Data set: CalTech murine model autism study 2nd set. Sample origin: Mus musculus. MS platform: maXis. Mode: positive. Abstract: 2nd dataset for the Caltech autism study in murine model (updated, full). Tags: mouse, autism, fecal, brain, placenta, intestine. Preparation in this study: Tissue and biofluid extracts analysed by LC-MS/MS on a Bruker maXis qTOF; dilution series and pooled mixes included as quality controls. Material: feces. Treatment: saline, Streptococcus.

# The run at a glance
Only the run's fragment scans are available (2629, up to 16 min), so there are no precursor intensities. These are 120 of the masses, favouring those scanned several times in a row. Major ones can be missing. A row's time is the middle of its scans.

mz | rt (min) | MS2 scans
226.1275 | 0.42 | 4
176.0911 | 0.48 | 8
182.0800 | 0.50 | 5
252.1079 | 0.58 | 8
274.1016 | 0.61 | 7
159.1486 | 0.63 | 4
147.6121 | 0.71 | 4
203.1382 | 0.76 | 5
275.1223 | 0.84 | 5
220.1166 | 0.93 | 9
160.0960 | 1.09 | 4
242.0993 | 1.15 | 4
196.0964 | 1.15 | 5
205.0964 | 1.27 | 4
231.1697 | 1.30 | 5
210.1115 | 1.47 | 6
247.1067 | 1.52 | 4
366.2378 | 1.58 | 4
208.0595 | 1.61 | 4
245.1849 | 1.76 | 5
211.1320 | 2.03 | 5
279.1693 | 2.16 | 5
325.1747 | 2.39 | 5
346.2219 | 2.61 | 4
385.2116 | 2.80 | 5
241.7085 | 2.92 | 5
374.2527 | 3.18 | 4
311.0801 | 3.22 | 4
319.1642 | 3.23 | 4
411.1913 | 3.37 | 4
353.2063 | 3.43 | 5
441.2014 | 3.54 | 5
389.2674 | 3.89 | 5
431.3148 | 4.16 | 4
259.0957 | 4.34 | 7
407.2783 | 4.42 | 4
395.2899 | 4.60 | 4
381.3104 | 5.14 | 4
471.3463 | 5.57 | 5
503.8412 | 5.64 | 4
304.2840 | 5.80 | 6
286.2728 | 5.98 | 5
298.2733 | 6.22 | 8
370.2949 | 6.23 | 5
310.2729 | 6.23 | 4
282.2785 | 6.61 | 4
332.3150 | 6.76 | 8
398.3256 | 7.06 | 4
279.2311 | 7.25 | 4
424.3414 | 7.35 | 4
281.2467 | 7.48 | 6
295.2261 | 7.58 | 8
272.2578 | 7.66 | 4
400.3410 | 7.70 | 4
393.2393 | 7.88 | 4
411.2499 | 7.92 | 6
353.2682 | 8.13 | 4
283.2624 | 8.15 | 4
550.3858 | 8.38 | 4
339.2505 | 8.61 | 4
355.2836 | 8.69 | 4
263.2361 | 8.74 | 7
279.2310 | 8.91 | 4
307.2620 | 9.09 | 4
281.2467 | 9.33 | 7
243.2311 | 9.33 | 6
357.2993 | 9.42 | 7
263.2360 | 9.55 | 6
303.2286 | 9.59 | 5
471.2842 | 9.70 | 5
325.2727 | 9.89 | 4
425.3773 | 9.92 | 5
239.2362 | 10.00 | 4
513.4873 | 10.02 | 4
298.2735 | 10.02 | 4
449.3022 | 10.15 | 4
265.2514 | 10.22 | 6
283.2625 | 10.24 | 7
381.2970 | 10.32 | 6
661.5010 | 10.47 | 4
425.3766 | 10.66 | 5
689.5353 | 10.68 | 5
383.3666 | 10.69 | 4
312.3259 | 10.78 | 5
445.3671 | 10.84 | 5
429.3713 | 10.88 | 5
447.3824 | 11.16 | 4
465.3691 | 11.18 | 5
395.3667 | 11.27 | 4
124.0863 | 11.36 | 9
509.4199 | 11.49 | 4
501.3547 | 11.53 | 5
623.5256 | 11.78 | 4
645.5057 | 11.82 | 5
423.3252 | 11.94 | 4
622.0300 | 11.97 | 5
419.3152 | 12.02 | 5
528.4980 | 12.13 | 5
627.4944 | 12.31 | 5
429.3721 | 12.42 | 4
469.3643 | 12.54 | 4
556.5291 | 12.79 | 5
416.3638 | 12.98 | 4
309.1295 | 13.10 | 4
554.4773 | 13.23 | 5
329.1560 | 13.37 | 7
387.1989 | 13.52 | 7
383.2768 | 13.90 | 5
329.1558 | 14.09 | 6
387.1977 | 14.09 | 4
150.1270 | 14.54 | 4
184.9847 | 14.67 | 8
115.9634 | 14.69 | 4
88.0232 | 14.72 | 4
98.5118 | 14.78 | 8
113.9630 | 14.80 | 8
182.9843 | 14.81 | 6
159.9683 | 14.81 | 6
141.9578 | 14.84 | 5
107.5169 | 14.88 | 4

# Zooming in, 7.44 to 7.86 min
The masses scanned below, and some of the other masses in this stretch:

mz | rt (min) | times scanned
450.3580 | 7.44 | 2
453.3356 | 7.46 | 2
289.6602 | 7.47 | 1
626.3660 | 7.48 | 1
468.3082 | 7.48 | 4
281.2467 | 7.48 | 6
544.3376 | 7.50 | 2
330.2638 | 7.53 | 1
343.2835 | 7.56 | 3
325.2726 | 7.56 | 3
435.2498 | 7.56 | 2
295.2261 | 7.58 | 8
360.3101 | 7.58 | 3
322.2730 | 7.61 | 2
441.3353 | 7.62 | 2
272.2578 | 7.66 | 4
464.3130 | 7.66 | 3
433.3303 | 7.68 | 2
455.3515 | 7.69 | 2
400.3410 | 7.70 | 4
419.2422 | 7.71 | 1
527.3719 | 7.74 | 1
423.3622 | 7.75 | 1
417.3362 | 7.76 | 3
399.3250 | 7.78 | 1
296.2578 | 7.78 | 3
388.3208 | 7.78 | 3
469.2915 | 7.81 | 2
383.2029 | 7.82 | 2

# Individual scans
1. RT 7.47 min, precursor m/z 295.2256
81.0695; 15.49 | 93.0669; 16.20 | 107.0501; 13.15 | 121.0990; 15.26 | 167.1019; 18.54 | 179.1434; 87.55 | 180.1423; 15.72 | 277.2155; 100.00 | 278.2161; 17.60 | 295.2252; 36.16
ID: A weak lead: FA 18:3;O, C18H30O3, [M+H]+.

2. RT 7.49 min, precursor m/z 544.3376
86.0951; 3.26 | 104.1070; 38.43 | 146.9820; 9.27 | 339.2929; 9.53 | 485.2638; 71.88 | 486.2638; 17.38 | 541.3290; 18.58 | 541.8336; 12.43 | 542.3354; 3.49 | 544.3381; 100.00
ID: Ion C26H52NNaO7P+, likely [M+Na]+ of C26H52NO7P; structure open. Likely class: Glycerophospholipids.
Assigned peaks: 544.3381 precursor | 485.2638 C23H43NaO7P+ (C3H9N lost) | 146.9820 C2H5NaO4P+ | 104.1070 C5H14NO+ | 86.0951 C5H12N+

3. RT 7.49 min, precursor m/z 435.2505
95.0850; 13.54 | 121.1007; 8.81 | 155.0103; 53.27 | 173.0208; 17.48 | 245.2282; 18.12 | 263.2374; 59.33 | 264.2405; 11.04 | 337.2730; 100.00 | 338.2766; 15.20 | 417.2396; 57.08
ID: A weak lead: LPA 18:2, C21H39O7P, [M+H]+.
Assigned peaks: 417.2396 C21H38O6P+ (H2O lost) | 337.2730 C21H37O3+ (H3PO4 lost) | 173.0208 C3H10O6P+ | 155.0103 C3H8O5P+ | 121.1007 C9H13+ | 95.0850 C7H11+

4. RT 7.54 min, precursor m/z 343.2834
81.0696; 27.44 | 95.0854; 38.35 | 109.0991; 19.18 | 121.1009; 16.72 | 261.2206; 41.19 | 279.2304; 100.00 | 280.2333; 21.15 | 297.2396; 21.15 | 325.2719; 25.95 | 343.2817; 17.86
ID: Composition C20H39O4+; not identified further.
Assigned peaks: 343.2817 precursor | 325.2719 C20H37O3+ (H2O lost) | 279.2304 C18H31O2+ | 261.2206 C18H29O+ | 121.1009 C9H13+ | 95.0854 C7H11+ | 81.0696 C6H9+

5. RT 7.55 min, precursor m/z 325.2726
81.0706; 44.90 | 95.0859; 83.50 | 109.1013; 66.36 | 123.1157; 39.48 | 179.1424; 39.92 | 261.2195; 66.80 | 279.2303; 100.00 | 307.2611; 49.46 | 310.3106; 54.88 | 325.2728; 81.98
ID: Composition C20H37O3+; not identified further.
Assigned peaks: 325.2728 precursor | 307.2611 C20H35O2+ (H2O lost) | 279.2303 C18H31O2+ (C2H6O lost) | 261.2195 C18H29O+ | 179.1424 C12H19O+ | 123.1157 C9H15+ | 109.1013 C8H13+ | 95.0859 C7H11+

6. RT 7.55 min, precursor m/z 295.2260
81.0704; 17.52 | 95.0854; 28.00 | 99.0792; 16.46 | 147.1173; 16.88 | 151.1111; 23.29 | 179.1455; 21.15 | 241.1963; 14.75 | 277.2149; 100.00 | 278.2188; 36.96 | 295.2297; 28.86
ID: Composition C18H31O3+; not identified further.
Assigned peaks: 277.2149 C18H29O2+ (H2O lost) | 151.1111 C10H15O+ | 99.0792 C6H11O+ | 95.0854 C7H11+ | 81.0704 C6H9+

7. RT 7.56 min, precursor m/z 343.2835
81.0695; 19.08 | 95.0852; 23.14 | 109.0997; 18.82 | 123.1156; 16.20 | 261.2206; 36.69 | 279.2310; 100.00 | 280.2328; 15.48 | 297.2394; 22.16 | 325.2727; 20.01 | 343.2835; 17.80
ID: Composition C20H39O4+; not identified further. Likely class: Fatty Acyls.
Assigned peaks: 343.2835 precursor | 325.2727 C20H37O3+ (H2O lost) | 279.2310 C18H31O2+ | 261.2206 C18H29O+ | 123.1156 C9H15+ | 95.0852 C7H11+ | 81.0695 C6H9+

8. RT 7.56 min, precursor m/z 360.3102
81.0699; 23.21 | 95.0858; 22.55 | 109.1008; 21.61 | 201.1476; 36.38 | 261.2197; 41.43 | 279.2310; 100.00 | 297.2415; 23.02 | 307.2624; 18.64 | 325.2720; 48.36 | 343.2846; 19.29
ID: Ion C20H42NO4+, likely [M+NH4]+ of C20H38O4; structure open.
Assigned peaks: 343.2846 C20H39O4+ (NH3 lost) | 325.2720 C20H37O3+ (H2O + NH3 lost) | 307.2624 C20H35O2+ (2 H2O + NH3 lost) | 297.2415 C18H33O3+ | 279.2310 C18H31O2+ | 261.2197 C18H29O+ | 201.1476 C11H21O3+ | 109.1008 C8H13+ | 95.0858 C7H11+ | 81.0699 C6H9+

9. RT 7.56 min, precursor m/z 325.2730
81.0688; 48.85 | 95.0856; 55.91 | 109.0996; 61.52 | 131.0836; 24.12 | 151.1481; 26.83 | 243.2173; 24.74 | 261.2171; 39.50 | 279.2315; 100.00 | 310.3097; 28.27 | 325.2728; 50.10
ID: Elutes with scan 8, and the two masses fit one molecule, C20H38O4, as [M+NH4]+ there and [M+H-H2O]+ here. The ion is then C20H37O3+.

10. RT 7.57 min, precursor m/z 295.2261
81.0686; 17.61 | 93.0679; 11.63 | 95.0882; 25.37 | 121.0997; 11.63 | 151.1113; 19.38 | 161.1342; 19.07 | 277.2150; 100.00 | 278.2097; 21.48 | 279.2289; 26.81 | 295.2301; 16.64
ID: Composition C18H31O3+; not identified further.

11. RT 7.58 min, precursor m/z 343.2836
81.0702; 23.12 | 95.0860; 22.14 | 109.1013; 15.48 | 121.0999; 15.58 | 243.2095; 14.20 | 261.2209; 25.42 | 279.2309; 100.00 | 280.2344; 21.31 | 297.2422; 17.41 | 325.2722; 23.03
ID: Appears at about the same time as scan 8, and the two masses fit one molecule, C20H38O4, as [M+NH4]+ there and [M+H]+ here. The ion is then C20H39O4+.
Assigned peaks: 325.2722 C20H37O3+ (H2O lost) | 297.2422 C18H33O3+ (C2H6O lost) | 279.2309 C18H31O2+ | 261.2209 C18H29O+ | 243.2095 C18H27+ | 121.0999 C9H13+ | 109.1013 C8H13+ | 95.0860 C7H11+ | 81.0702 C6H9+

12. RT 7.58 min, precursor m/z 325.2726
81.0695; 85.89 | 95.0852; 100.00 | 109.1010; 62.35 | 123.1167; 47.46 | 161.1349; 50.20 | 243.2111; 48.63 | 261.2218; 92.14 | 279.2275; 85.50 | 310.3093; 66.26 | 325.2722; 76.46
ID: Elutes with scan 8, and together they fit one molecule, C20H38O4, as [M+NH4]+ there and [M+H-H2O]+ here. The ion is then C20H37O3+.

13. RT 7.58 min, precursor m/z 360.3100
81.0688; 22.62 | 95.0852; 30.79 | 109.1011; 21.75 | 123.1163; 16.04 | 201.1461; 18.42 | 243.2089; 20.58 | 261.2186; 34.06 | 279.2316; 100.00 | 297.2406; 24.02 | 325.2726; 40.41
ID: Ion C20H42NO4+, likely [M+NH4]+ of C20H38O4; structure open. Likely class: Fatty Acyls.
Assigned peaks: 325.2726 C20H37O3+ (H2O + NH3 lost) | 297.2406 C18H33O3+ | 279.2316 C18H31O2+ | 243.2089 C18H27+ | 123.1163 C9H15+ | 109.1011 C8H13+ | 95.0852 C7H11+ | 81.0688 C6H9+

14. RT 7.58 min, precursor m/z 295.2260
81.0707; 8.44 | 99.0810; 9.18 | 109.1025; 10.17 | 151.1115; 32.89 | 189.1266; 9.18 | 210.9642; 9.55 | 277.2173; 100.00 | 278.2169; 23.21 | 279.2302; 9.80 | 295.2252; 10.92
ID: Composition C18H31O3+; not identified further.

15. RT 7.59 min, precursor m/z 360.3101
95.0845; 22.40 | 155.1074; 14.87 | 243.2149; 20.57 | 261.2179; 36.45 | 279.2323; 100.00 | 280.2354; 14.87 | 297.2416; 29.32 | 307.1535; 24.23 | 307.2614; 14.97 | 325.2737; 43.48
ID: Best ion formula, uncertain: C20H42NO4+. Another ion of the same compound would help confirm this.

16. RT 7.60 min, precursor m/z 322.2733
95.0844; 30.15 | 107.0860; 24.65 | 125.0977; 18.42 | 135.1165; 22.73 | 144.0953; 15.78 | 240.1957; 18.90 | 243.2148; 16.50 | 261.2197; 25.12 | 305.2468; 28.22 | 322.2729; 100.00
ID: Ion C20H36NO2+, likely [M+H]+ of C20H35NO2; structure open.

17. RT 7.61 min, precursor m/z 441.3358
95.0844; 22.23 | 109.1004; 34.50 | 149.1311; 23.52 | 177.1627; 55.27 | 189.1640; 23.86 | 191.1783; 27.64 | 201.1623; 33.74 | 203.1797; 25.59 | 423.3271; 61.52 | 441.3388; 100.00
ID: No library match. No formula scored well. Small ions: 149.1311 C11H17+, 109.1004 C8H13+, 95.0844 C7H11+.

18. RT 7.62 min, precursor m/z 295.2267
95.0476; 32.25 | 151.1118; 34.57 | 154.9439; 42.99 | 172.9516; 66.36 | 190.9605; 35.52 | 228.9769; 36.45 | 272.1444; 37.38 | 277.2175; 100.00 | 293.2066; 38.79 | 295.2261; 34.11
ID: Best ion formula, uncertain: C18H31O3+. Much of the strong signal is not assigned to this ion.

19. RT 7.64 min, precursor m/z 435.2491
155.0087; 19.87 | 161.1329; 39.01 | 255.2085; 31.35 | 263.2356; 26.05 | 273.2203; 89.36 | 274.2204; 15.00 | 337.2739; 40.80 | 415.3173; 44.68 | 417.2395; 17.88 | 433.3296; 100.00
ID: Best ion formula, uncertain: C21H40O7P+. Another ion of the same compound would help confirm this.

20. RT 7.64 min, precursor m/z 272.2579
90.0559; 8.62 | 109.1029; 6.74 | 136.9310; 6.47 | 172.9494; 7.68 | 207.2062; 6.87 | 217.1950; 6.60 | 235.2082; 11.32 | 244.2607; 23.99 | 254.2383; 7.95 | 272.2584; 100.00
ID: Best ion formula, uncertain: C16H34NO2+.

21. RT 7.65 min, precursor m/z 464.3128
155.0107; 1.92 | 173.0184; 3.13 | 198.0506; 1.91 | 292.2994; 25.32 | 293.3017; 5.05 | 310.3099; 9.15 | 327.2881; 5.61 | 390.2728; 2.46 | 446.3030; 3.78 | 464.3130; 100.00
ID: Tentative: LPE O-18:2 (C23H46NO6P, [M+H]+). Double-bond position and branching are not determined.
Assigned peaks: 464.3130 precursor | 446.3030 C23H45NO5P+ (H2O lost) | 310.3099 C20H40NO+ | 292.2994 C20H38N+ | 155.0107 C3H8O5P+

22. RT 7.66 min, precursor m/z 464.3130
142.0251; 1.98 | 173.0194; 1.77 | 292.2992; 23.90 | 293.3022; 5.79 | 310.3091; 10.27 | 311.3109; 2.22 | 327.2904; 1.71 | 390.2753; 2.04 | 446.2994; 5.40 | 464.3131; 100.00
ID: Level 3: C23H46NO6P | [M+H]+ | LPE O-18:2 or isomer. The chain is known only by its carbons and double bonds.
Assigned peaks: 464.3131 precursor | 446.2994 C23H45NO5P+ (H2O lost) | 390.2753 C20H41NO4P+ (C3H6O2 lost) | 310.3091 C20H40NO+ | 292.2992 C20H38N+ | 173.0194 C3H10O6P+

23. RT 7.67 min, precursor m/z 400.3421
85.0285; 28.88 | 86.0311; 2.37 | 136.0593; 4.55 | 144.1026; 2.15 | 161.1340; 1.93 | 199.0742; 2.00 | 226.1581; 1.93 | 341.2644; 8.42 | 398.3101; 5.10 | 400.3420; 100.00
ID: Composition C23H46NO4+; not identified further.
Assigned peaks: 400.3420 precursor | 136.0593 C4H10NO4+ | 85.0285 C4H5O2+

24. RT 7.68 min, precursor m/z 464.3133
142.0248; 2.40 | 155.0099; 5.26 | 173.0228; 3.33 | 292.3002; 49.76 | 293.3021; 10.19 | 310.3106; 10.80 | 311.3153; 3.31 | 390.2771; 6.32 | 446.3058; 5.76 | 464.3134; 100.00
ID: Level 3: C23H46NO6P | [M+H]+ | LPE O-18:2 or isomer.
Assigned peaks: 464.3134 precursor | 390.2771 C20H41NO4P+ (C3H6O2 lost) | 310.3106 C20H40NO+ | 292.3002 C20H38N+ | 155.0099 C3H8O5P+

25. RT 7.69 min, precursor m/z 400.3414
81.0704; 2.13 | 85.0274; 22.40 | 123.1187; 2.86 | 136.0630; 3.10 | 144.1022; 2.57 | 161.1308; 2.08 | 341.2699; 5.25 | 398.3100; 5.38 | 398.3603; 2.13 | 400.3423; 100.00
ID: Level 3: CAR 16:0 | C23H45NO4 | [M+H]+.
Assigned peaks: 400.3423 precursor | 144.1022 C7H14NO2+ | 85.0274 C4H5O2+ | 81.0704 C6H9+

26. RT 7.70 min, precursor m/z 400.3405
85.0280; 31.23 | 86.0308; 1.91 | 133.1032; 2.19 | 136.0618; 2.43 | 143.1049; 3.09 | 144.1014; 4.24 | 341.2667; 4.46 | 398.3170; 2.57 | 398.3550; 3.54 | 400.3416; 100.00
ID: Lipid: CAR 16:0 (C23H45NO4, [M+H]+). Branching and the place of the chain on the backbone are not determined.
Assigned peaks: 400.3416 precursor | 341.2667 C20H37O4+ (C3H9N lost) | 144.1014 C7H14NO2+ | 85.0280 C4H5O2+

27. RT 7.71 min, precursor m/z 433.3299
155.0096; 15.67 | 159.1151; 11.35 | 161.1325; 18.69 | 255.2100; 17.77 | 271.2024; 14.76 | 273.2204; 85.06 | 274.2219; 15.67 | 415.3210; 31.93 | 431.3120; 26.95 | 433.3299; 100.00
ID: Composition C27H45O4+; not identified further.
Assigned peaks: 433.3299 precursor | 415.3210 C27H43O3+ (H2O lost) | 273.2204 C19H29O+ | 255.2100 C19H27+ | 161.1325 C12H17+
Candidates for C27H44O4 [M+H]+, with the chance of each: CC1COC(C2(O)OC3CC4C5CCC6CC(O)CCC6(C)C5CCC4(C)C3C2C)C1: 0.14 | CC1COC2(OC3CC4C5CCC6CC(O)CCC6(C)C5CCC4(C)C3C2C)C1CO: 0.09 | CC1C2C(CC3C4CCC5CC(O)CCC5(C)C4C(O)CC32C)OC12CCC(C)(C)O2: 0.06 | CC1CCC2(OC1)OC1CC3C4CCC5CC(O)(O)CCC5(C)C4CCC3(C)C1C2C: 0.05 | other: 0.66

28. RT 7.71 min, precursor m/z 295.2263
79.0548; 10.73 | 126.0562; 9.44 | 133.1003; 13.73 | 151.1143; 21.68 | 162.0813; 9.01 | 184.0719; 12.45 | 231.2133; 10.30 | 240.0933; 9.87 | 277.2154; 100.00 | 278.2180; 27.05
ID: Composition C18H31O3+; not identified further.
Assigned peaks: 277.2154 C18H29O2+ (H2O lost) | 133.1003 C10H13+ | 79.0548 C6H7+

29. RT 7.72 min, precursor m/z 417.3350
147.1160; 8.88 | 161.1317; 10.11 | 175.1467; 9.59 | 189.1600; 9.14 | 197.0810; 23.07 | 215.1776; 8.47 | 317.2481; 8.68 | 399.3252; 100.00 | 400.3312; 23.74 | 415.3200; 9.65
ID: Composition C27H45O3+; not identified further.
Assigned peaks: 399.3252 C27H43O2+ (H2O lost) | 215.1776 C16H23+ | 175.1467 C13H19+ | 161.1317 C12H17+ | 147.1160 C11H15+
Candidates for C27H44O3 [M+H]+, with the chance of each: Secalciferol, C=C1CCC(O)CC1=CC=C1CCCC2(C)C1CCC2C(C)CCC(O)C(C)(C)O: 0.10 | 3-hydroxy-5-cholestenoic acid, CC(CCCC(C)C1CCC2C3CC=C4CC(O)CCC4(C)C3CCC12C)C(=O)O: 0.09 | Tacalcitol, C=C1C(=CC=C2CCCC3(C)C2CCC3C(C)CCC(O)C(C)C)CC(O)CC1O: 0.06 | other: 0.75

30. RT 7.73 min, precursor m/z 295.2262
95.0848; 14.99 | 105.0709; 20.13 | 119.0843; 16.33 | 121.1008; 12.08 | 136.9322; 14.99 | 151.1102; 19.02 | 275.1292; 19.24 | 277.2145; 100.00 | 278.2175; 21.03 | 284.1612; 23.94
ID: Composition C18H31O3+; not identified further.
Assigned peaks: 277.2145 C18H29O2+ (H2O lost) | 151.1102 C10H15O+ | 121.1008 C9H13+ | 119.0843 C9H11+ | 95.0848 C7H11+

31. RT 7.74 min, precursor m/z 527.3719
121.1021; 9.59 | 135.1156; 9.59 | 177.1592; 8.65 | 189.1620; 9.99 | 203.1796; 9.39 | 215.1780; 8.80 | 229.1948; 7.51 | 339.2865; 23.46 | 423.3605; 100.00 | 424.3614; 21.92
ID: Composition C33H51O5+; not identified further.
Assigned peaks: 423.3605 C30H47O+ | 339.2865 C21H39O3+ | 229.1948 C17H25+ | 215.1780 C16H23+ | 203.1796 C15H23+ | 135.1156 C10H15+

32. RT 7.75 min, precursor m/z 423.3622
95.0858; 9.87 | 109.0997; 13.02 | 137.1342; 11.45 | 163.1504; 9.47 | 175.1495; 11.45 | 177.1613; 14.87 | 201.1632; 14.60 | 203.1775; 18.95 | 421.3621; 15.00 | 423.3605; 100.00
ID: Best ion formula, uncertain: C30H47O+.

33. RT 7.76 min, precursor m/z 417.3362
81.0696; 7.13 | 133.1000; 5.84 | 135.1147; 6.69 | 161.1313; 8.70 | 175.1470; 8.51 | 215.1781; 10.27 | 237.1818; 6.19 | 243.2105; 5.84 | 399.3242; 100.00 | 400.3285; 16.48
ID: Composition C27H45O3+; not identified further. Likely class: Steroids and steroid derivatives.
Assigned peaks: 399.3242 C27H43O2+ (H2O lost) | 243.2105 C18H27+ | 215.1781 C16H23+ | 175.1470 C13H19+ | 161.1313 C12H17+ | 133.1000 C10H13+ | 81.0696 C6H9+
Candidates, with the chance of each: 3beta,7beta-Dihydroxy-5beta-cholestan-26-oic acid, CC(CCCC(C)C1CCC2C3C(O)CC4CC(O)CCC4(C)C3CCC12C)C(=O)O as [M+H-H2O]+: 0.15 | 3beta,12alpha-Dihydroxy-5beta-cholestan-26-oic acid, CC(CCCC(C)C1CCC2C3CCC4CC(O)CCC4(C)C3CC(O)C12C)C(=O)O as [M+H-H2O]+: 0.05 | 3-hydroxy-5-cholestenoic acid, CC(CCCC(C)C1CCC2C3CC=C4CC(O)CCC4(C)C3CCC12C)C(=O)O as [M+H]+: 0.04 | other: 0.76

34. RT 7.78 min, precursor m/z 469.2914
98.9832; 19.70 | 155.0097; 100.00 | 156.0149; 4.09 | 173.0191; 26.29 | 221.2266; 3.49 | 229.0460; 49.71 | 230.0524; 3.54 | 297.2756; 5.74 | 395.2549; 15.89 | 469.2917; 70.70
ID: Lipid LPG O-16:1 (C22H45O8P, [M+H]+); chains and positions are not fixed.
Assigned peaks: 469.2917 precursor | 395.2549 C19H40O6P+ (C3H6O2 lost) | 229.0460 C6H14O7P+ | 155.0097 C3H8O5P+ | 98.9832 H4O4P+

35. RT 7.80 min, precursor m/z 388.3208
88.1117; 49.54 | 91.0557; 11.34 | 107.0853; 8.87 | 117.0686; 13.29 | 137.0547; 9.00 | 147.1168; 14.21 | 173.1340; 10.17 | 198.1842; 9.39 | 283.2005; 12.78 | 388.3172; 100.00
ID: Composition C25H42NO2+; not identified further.
Assigned peaks: 388.3172 precursor | 198.1842 C12H24NO+ | 147.1168 C11H15+ | 117.0686 C9H9+ | 107.0853 C8H11+ | 88.1117 C5H14N+
Candidates for C25H41NO2 [M+H]+, with the chance of each: 3beta-(2-diethylaminoethoxy)androst-5-en-17-one, CCN(CC)CCOC1CCC2(C)C(=CCC3C4CCC(=O)C4(C)CCC32)C1: 0.10 | CC1CC2(O)CC(C=CCCCN)CCC2(C)C2CCC3(C)C(=O)CCC3C12: 0.05 | CC1CC2C3CCC(=O)C3(C)CCC2C2(C)CCC(C=CCCCN)CC12O: 0.03 | other: 0.82

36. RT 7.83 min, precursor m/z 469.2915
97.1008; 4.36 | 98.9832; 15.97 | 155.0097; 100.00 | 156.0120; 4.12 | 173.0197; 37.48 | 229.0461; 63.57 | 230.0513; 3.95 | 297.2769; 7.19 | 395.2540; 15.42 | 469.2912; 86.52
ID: Lipid LPG O-16:1 (C22H45O8P, [M+H]+); chains and positions are not fixed.
Assigned peaks: 469.2912 precursor | 395.2540 C19H40O6P+ (C3H6O2 lost) | 297.2769 C19H37O2+ | 229.0461 C6H14O7P+ | 173.0197 C3H10O6P+ | 155.0097 C3H8O5P+ | 98.9832 H4O4P+ | 97.1008 C7H13+

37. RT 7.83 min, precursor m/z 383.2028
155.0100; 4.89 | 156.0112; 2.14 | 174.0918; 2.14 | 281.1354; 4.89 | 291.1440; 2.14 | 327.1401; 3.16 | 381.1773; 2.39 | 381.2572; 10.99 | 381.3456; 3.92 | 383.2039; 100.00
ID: Best ion formula, uncertain: C18H32NaO7+.

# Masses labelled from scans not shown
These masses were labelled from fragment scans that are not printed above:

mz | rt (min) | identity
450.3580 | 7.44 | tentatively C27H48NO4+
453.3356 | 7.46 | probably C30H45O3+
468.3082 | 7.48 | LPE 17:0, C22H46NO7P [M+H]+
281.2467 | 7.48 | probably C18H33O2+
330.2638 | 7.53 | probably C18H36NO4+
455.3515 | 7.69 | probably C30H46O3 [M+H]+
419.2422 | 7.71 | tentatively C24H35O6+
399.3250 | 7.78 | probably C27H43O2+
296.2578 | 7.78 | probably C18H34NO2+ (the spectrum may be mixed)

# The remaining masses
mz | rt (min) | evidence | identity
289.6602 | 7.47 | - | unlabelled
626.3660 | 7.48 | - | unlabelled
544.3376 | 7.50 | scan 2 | probably C26H52NO7P [M+Na]+
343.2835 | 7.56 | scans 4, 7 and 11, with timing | probably [M+H]+ of the molecule that gives 360.3101 (C20H38O4)
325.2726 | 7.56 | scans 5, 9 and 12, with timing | probably [M+H-H2O]+ of the molecule that gives 360.3101 (C20H38O4)
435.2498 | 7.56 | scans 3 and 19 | tentatively LPA 18:2, C21H39O7P [M+H]+
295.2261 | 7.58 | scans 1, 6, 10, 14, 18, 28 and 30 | tentatively FA 18:3;O, C18H30O3 [M+H]+
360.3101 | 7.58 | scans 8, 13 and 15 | probably C20H38O4 [M+NH4]+
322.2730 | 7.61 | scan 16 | probably C20H35NO2 [M+H]+
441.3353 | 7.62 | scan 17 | unlabelled
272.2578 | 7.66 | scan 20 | tentatively C16H34NO2+
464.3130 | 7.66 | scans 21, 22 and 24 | tentatively LPE O-18:2 or an isomer, C23H46NO6P [M+H]+
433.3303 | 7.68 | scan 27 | C27H45O4+
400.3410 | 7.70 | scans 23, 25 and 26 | CAR 16:0, C23H45NO4 [M+H]+
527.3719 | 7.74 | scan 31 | C33H51O5+
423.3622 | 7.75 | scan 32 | tentatively C30H47O+
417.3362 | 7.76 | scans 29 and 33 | C27H45O3+
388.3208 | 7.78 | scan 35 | C25H42NO2+
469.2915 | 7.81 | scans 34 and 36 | LPG O-16:1, C22H45O8P [M+H]+
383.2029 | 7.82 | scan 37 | tentatively C18H32NaO7+

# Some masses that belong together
- At 7.58 min, 3 masses probably come from one molecule, C20H38O4: 360.3101 [M+NH4]+, 343.2835 [M+H]+ and 325.2726 [M+H-H2O]+.